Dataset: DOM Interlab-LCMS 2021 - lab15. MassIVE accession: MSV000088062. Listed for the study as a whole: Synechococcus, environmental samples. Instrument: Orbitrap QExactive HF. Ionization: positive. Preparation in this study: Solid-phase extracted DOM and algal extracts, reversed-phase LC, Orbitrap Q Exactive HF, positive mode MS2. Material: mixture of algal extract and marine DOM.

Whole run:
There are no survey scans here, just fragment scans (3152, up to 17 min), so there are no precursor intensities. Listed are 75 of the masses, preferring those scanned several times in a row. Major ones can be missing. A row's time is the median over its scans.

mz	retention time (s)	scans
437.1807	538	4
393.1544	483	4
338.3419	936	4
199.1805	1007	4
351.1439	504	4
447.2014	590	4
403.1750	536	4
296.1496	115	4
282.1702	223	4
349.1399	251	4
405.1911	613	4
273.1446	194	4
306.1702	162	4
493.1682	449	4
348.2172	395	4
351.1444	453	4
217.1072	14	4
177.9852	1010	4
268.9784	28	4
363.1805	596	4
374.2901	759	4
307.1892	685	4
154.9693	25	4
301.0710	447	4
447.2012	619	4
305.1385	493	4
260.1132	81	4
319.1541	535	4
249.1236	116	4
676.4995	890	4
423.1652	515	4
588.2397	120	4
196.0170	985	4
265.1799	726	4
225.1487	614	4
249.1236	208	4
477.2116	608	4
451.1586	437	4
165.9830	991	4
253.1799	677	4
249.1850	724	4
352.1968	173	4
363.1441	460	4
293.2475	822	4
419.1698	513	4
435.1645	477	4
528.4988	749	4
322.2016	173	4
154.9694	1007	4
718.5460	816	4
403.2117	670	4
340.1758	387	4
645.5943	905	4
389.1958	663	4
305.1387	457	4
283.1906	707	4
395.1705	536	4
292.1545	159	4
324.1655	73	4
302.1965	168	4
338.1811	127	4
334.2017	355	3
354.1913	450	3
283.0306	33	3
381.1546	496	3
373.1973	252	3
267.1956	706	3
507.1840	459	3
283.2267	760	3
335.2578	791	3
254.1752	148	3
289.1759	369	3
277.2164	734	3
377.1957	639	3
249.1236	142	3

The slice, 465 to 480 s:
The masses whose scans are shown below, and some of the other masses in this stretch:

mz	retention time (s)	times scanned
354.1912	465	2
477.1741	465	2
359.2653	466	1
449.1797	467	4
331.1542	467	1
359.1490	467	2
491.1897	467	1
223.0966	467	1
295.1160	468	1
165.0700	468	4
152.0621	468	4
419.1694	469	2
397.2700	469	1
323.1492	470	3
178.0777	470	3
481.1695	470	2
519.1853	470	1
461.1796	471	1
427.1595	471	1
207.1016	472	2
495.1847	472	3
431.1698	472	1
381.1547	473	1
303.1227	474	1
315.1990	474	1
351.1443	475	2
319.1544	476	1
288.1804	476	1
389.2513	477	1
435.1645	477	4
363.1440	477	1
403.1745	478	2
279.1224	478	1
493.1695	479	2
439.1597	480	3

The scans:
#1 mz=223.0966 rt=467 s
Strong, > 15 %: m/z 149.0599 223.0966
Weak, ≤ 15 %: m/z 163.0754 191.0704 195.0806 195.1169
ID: The ion is C12H15O4+. (p = 1.00).
Peak assignments:
- 149.0599 = C9H9O2+
- 163.0754 = C10H11O2+
- 191.0704 = C11H11O3+
- 223.0966 = precursor

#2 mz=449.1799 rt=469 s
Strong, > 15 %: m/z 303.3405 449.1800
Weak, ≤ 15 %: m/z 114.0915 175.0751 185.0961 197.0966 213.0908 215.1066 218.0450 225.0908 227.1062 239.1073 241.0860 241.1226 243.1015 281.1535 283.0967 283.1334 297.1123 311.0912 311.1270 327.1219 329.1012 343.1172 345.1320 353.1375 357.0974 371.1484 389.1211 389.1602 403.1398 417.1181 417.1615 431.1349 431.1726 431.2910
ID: Best ion formula, uncertain: C23H29O9+. This scan alone may not settle the call.

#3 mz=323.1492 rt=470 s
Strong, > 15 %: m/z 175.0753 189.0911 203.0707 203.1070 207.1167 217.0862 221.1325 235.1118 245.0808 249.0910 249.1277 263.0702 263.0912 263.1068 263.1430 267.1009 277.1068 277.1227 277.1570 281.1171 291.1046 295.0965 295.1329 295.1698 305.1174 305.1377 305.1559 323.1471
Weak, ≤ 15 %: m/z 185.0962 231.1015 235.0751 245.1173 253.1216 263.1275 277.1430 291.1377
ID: The ion is C17H23O6+. This ion alone may not settle the call.

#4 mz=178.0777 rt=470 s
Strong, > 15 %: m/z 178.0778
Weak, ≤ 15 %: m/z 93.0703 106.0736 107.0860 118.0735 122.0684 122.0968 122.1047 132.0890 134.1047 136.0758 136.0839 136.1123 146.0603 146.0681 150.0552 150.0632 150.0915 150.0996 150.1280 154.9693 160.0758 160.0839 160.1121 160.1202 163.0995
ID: No confident formula. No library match.

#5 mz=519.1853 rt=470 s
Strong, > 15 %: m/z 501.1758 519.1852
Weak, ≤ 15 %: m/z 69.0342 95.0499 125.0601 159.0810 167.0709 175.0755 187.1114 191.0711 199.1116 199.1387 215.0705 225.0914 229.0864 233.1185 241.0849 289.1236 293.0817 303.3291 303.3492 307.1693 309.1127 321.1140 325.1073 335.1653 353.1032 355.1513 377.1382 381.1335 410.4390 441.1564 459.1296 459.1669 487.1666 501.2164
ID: Mass differences fit H2O to 501.1758. By mass alone: 167.0709 C9H11O3+, 125.0601 C7H9O2+. No confident formula. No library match.

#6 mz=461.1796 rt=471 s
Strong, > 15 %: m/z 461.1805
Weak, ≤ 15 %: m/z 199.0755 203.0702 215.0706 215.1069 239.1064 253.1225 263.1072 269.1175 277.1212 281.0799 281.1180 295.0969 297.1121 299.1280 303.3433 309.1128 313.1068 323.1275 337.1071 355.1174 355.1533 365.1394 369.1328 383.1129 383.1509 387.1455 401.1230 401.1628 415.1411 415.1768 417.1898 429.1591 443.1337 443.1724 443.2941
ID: Best ion formula, uncertain: C24H29O9+. This scan alone may not settle the call. (p = 0.58).
Peak assignments:
- 199.0755 = C13H11O2+
- 203.0702 = C12H11O3+
- 215.0706 = C13H11O3+
- 215.1069 = C14H15O2+
- 239.1064 = C16H15O2+
- 253.1225 = C17H17O2+
- 263.1072 = C18H15O2+
- 269.1175 = C17H17O3+
- 281.1180 = C18H17O3+
- 295.0969 = C18H15O4+
- 297.1121 = C18H17O4+
- 299.1280 = C18H19O4+
- 309.1128 = C19H17O4+
- 365.1394 = C22H21O5+
- 383.1129 = C21H19O7+
- 383.1509 = C22H23O6+
- 387.1455 = C21H23O7+
- 415.1411 = C22H23O8+
- 415.1768 = C23H27O7+
- 443.1724 = C24H27O8+
- 461.1805 = precursor

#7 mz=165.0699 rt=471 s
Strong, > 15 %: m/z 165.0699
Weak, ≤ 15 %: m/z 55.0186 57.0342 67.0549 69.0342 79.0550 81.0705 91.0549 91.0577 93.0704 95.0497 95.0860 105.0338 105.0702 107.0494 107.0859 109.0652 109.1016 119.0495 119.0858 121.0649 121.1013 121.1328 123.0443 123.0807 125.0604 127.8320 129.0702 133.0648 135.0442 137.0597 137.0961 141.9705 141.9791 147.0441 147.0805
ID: By mass alone: 91.0549 C7H7+. Often a marker: 91.0549 (benzyl or tropylium); isomers are possible. No confident formula. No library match.

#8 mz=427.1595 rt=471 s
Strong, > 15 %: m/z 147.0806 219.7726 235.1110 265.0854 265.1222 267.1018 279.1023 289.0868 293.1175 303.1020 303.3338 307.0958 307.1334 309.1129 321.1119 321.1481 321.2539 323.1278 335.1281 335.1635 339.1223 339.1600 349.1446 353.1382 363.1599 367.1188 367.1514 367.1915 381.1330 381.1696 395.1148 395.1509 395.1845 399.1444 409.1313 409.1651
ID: Best ion formula, uncertain: C20H27O10+. This ion alone may not settle the call.

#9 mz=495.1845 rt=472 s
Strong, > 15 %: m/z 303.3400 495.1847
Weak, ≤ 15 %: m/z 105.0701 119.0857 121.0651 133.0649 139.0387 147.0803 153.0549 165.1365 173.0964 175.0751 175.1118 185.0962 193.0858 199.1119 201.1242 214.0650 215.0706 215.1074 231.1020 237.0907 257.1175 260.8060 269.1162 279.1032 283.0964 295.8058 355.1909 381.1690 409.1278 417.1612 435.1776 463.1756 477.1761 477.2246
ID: Best ion formula, uncertain: C22H32NaO11+. This ion alone may not settle the call. (p = 0.58).
Peak assignments:
- 105.0701 = C8H9+
- 119.0857 = C9H11+
- 121.0651 = C8H9O+
- 133.0649 = C9H9O+
- 139.0387 = C7H7O3+
- 147.0803 = C10H11O+
- 153.0549 = C8H9O3+
- 173.0964 = C12H13O+
- 175.0751 = C11H11O2+
- 175.1118 = C12H15O+
- 185.0962 = C13H13O+
- 193.0858 = C11H13O3+
- 199.1119 = C14H15O+
- 215.0706 = C13H11O3+
- 215.1074 = C14H15O2+
- 231.1020 = C14H15O3+
- 237.0907 = C16H13O2+
- 257.1175 = C16H17O3+
- 269.1162 = C15H18NaO3+
- 495.1847 = precursor

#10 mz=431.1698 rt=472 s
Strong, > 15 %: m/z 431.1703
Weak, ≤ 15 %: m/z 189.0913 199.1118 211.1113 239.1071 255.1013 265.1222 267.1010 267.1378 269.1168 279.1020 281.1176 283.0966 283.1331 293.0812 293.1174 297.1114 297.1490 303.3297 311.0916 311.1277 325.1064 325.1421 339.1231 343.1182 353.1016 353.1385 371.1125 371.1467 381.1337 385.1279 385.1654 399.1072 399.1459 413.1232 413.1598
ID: Ion C23H27O8+, likely [M+H]+ of C23H26O8; structure open. (p = 0.83).
Chance of each structure for C23H26O8 [M+H]+:
- Acetoxypukalide, C=C(C)C1Cc2oc(cc2C(=O)OC)C2OC2(C)CC2C=C(C(=O)O2)C(OC(C)=O)C1, p=0.08
- COC(=O)C1C=C(OC(C)=O)C(=O)C2C1(C)CCC1C(=O)OC(c3ccoc3)CC12C, p=0.05
- COC(=O)C1(C)C2=C(CCC1OC(C)=O)C1(CC(c3ccoc3)OC1=O)C(C)CC2=O, p=0.03
- none of these, p=0.84
Peak assignments:
- 189.0913 = C12H13O2+
- 199.1118 = C14H15O+
- 239.1071 = C16H15O2+
- 255.1013 = C16H15O3+
- 265.1222 = C18H17O2+
- 267.1378 = C18H19O2+
- 279.1020 = C18H15O3+
- 281.1176 = C18H17O3+
- 283.0966 = C17H15O4+
- 283.1331 = C18H19O3+
- 293.1174 = C19H17O3+
- 297.1490 = C19H21O3+
- 311.0916 = C18H15O5+
- 339.1231 = C20H19O5+
- 343.1182 = C19H19O6+
- 353.1385 = C21H21O5+
- 371.1125 = C20H19O7+
- 381.1337 = C22H21O6+
- 385.1654 = C22H25O6+
- 399.1459 = C22H23O7+
- 413.1598 = C23H25O7+
- 431.1703 = precursor

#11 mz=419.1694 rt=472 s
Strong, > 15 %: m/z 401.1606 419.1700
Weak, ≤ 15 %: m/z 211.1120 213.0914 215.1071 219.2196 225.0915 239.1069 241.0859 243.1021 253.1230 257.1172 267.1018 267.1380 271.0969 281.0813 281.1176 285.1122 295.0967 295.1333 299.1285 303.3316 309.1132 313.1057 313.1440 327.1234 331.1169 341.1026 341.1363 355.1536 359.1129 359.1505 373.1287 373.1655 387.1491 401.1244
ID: Ion C22H27O8+, likely [M+H]+ of C22H26O8; structure open. This scan alone may not settle the call. (p = 0.80).
Peak assignments:
- 211.1120 = C15H15O+
- 213.0914 = C14H13O2+
- 215.1071 = C14H15O2+
- 225.0915 = C15H13O2+
- 239.1069 = C16H15O2+
- 241.0859 = C15H13O3+
- 243.1021 = C15H15O3+
- 253.1230 = C17H17O2+
- 257.1172 = C16H17O3+
- 267.1018 = C17H15O3+
- 267.1380 = C18H19O2+
- 271.0969 = C16H15O4+
- 281.1176 = C18H17O3+
- 285.1122 = C17H17O4+
- 295.1333 = C19H19O3+
- 299.1285 = C18H19O4+
- 309.1132 = C19H17O4+
- 313.1440 = C19H21O4+
- 327.1234 = C19H19O5+
- 341.1026 = C19H17O6+
- 359.1129 = C19H19O7+
- 359.1505 = C20H23O6+
- 373.1287 = C20H21O7+
- 373.1655 = C21H25O6+
- 401.1606 = C22H25O7+
- 419.1700 = precursor

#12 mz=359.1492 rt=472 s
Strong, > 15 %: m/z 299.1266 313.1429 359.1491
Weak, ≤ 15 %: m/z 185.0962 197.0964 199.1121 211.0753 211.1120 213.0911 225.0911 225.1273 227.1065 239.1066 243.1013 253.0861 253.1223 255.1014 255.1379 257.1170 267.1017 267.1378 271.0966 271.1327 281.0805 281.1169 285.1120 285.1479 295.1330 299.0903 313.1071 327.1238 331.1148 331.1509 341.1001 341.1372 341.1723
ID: The ion is C20H23O6+. (p = 1.00).
Peak assignments:
- 185.0962 = C13H13O+
- 197.0964 = C14H13O+
- 199.1121 = C14H15O+
- 211.0753 = C14H11O2+
- 211.1120 = C15H15O+
- 213.0911 = C14H13O2+
- 225.0911 = C15H13O2+
- 225.1273 = C16H17O+
- 227.1065 = C15H15O2+
- 239.1066 = C16H15O2+
- 243.1013 = C15H15O3+
- 253.0861 = C16H13O3+
- 253.1223 = C17H17O2+
- 255.1014 = C16H15O3+
- 255.1379 = C17H19O2+
- 257.1170 = C16H17O3+
- 267.1017 = C17H15O3+
- 267.1378 = C18H19O2+
- 271.0966 = C16H15O4+
- 271.1327 = C17H19O3+
- 285.1120 = C17H17O4+
- 295.1330 = C19H19O3+
- 313.1071 = C18H17O5+
- 327.1238 = C19H19O5+
- 359.1491 = precursor

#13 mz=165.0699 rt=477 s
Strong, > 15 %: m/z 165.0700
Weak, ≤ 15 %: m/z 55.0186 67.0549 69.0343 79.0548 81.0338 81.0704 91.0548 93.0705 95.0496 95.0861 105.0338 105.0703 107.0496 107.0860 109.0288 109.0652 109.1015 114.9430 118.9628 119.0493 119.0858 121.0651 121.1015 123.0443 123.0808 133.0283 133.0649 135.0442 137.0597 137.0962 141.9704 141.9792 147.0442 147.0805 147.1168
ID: By mass alone: 91.0548 C7H7+. Often a marker: 91.0548 (benzyl or tropylium); isomers are possible. No confident formula. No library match.

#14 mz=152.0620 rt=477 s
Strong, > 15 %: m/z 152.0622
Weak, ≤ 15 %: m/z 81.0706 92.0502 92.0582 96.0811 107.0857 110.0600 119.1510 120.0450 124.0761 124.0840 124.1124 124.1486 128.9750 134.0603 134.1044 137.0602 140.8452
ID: No confident formula. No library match.

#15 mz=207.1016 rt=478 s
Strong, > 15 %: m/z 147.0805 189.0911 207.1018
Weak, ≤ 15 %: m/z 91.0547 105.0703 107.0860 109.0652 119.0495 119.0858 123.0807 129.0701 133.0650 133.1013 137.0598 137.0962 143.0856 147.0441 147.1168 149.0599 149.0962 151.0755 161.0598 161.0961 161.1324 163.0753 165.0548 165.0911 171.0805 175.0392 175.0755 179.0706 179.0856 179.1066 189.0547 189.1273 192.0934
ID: The ion is C12H15O3+. (p = 1.00).
Peak assignments:
- 91.0547 = C7H7+
- 105.0703 = C8H9+
- 107.0860 = C8H11+
- 109.0652 = C7H9O+
- 119.0495 = C8H7O+
- 119.0858 = C9H11+
- 123.0807 = C8H11O+
- 129.0701 = C10H9+
- 133.0650 = C9H9O+
- 133.1013 = C10H13+
- 137.0598 = C8H9O2+
- 137.0962 = C9H13O+
- 143.0856 = C11H11+
- 147.0441 = C9H7O2+
- 147.0805 = C10H11O+
- 149.0599 = C9H9O2+
- 149.0962 = C10H13O+
- 151.0755 = C9H11O2+
- 161.0598 = C10H9O2+
- 161.0961 = C11H13O+
- 163.0753 = C10H11O2+
- 165.0548 = C9H9O3+
- 165.0911 = C10H13O2+
- 171.0805 = C12H11O+
- 175.0755 = C11H11O2+
- 179.0706 = C10H11O3+
- 179.1066 = C11H15O2+
- 189.0911 = C12H13O2+
- 207.1018 = precursor

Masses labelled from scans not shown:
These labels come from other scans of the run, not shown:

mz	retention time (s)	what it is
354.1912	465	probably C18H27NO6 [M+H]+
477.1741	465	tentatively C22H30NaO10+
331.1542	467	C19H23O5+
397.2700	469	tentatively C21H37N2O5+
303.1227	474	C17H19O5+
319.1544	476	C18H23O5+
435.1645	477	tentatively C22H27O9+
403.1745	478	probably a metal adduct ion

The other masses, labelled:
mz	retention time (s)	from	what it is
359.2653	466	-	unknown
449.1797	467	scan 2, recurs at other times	tentatively C23H29O9+ (perhaps background, or a peak's tail)
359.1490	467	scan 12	C20H23O6+
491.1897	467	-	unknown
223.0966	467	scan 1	C12H15O4+
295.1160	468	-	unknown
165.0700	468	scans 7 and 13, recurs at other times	unknown (perhaps background, or a peak's tail)
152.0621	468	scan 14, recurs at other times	unknown (perhaps background, or a peak's tail)
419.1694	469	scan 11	probably C22H26O8 [M+H]+
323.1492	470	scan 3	probably C17H23O6+
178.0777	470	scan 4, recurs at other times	unknown (perhaps background, or a peak's tail)
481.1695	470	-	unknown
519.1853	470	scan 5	unknown
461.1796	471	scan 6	tentatively C24H29O9+
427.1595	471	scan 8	tentatively C20H27O10+
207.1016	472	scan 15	C12H15O3+
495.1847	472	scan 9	tentatively C22H32NaO11+
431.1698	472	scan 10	probably C23H26O8 [M+H]+
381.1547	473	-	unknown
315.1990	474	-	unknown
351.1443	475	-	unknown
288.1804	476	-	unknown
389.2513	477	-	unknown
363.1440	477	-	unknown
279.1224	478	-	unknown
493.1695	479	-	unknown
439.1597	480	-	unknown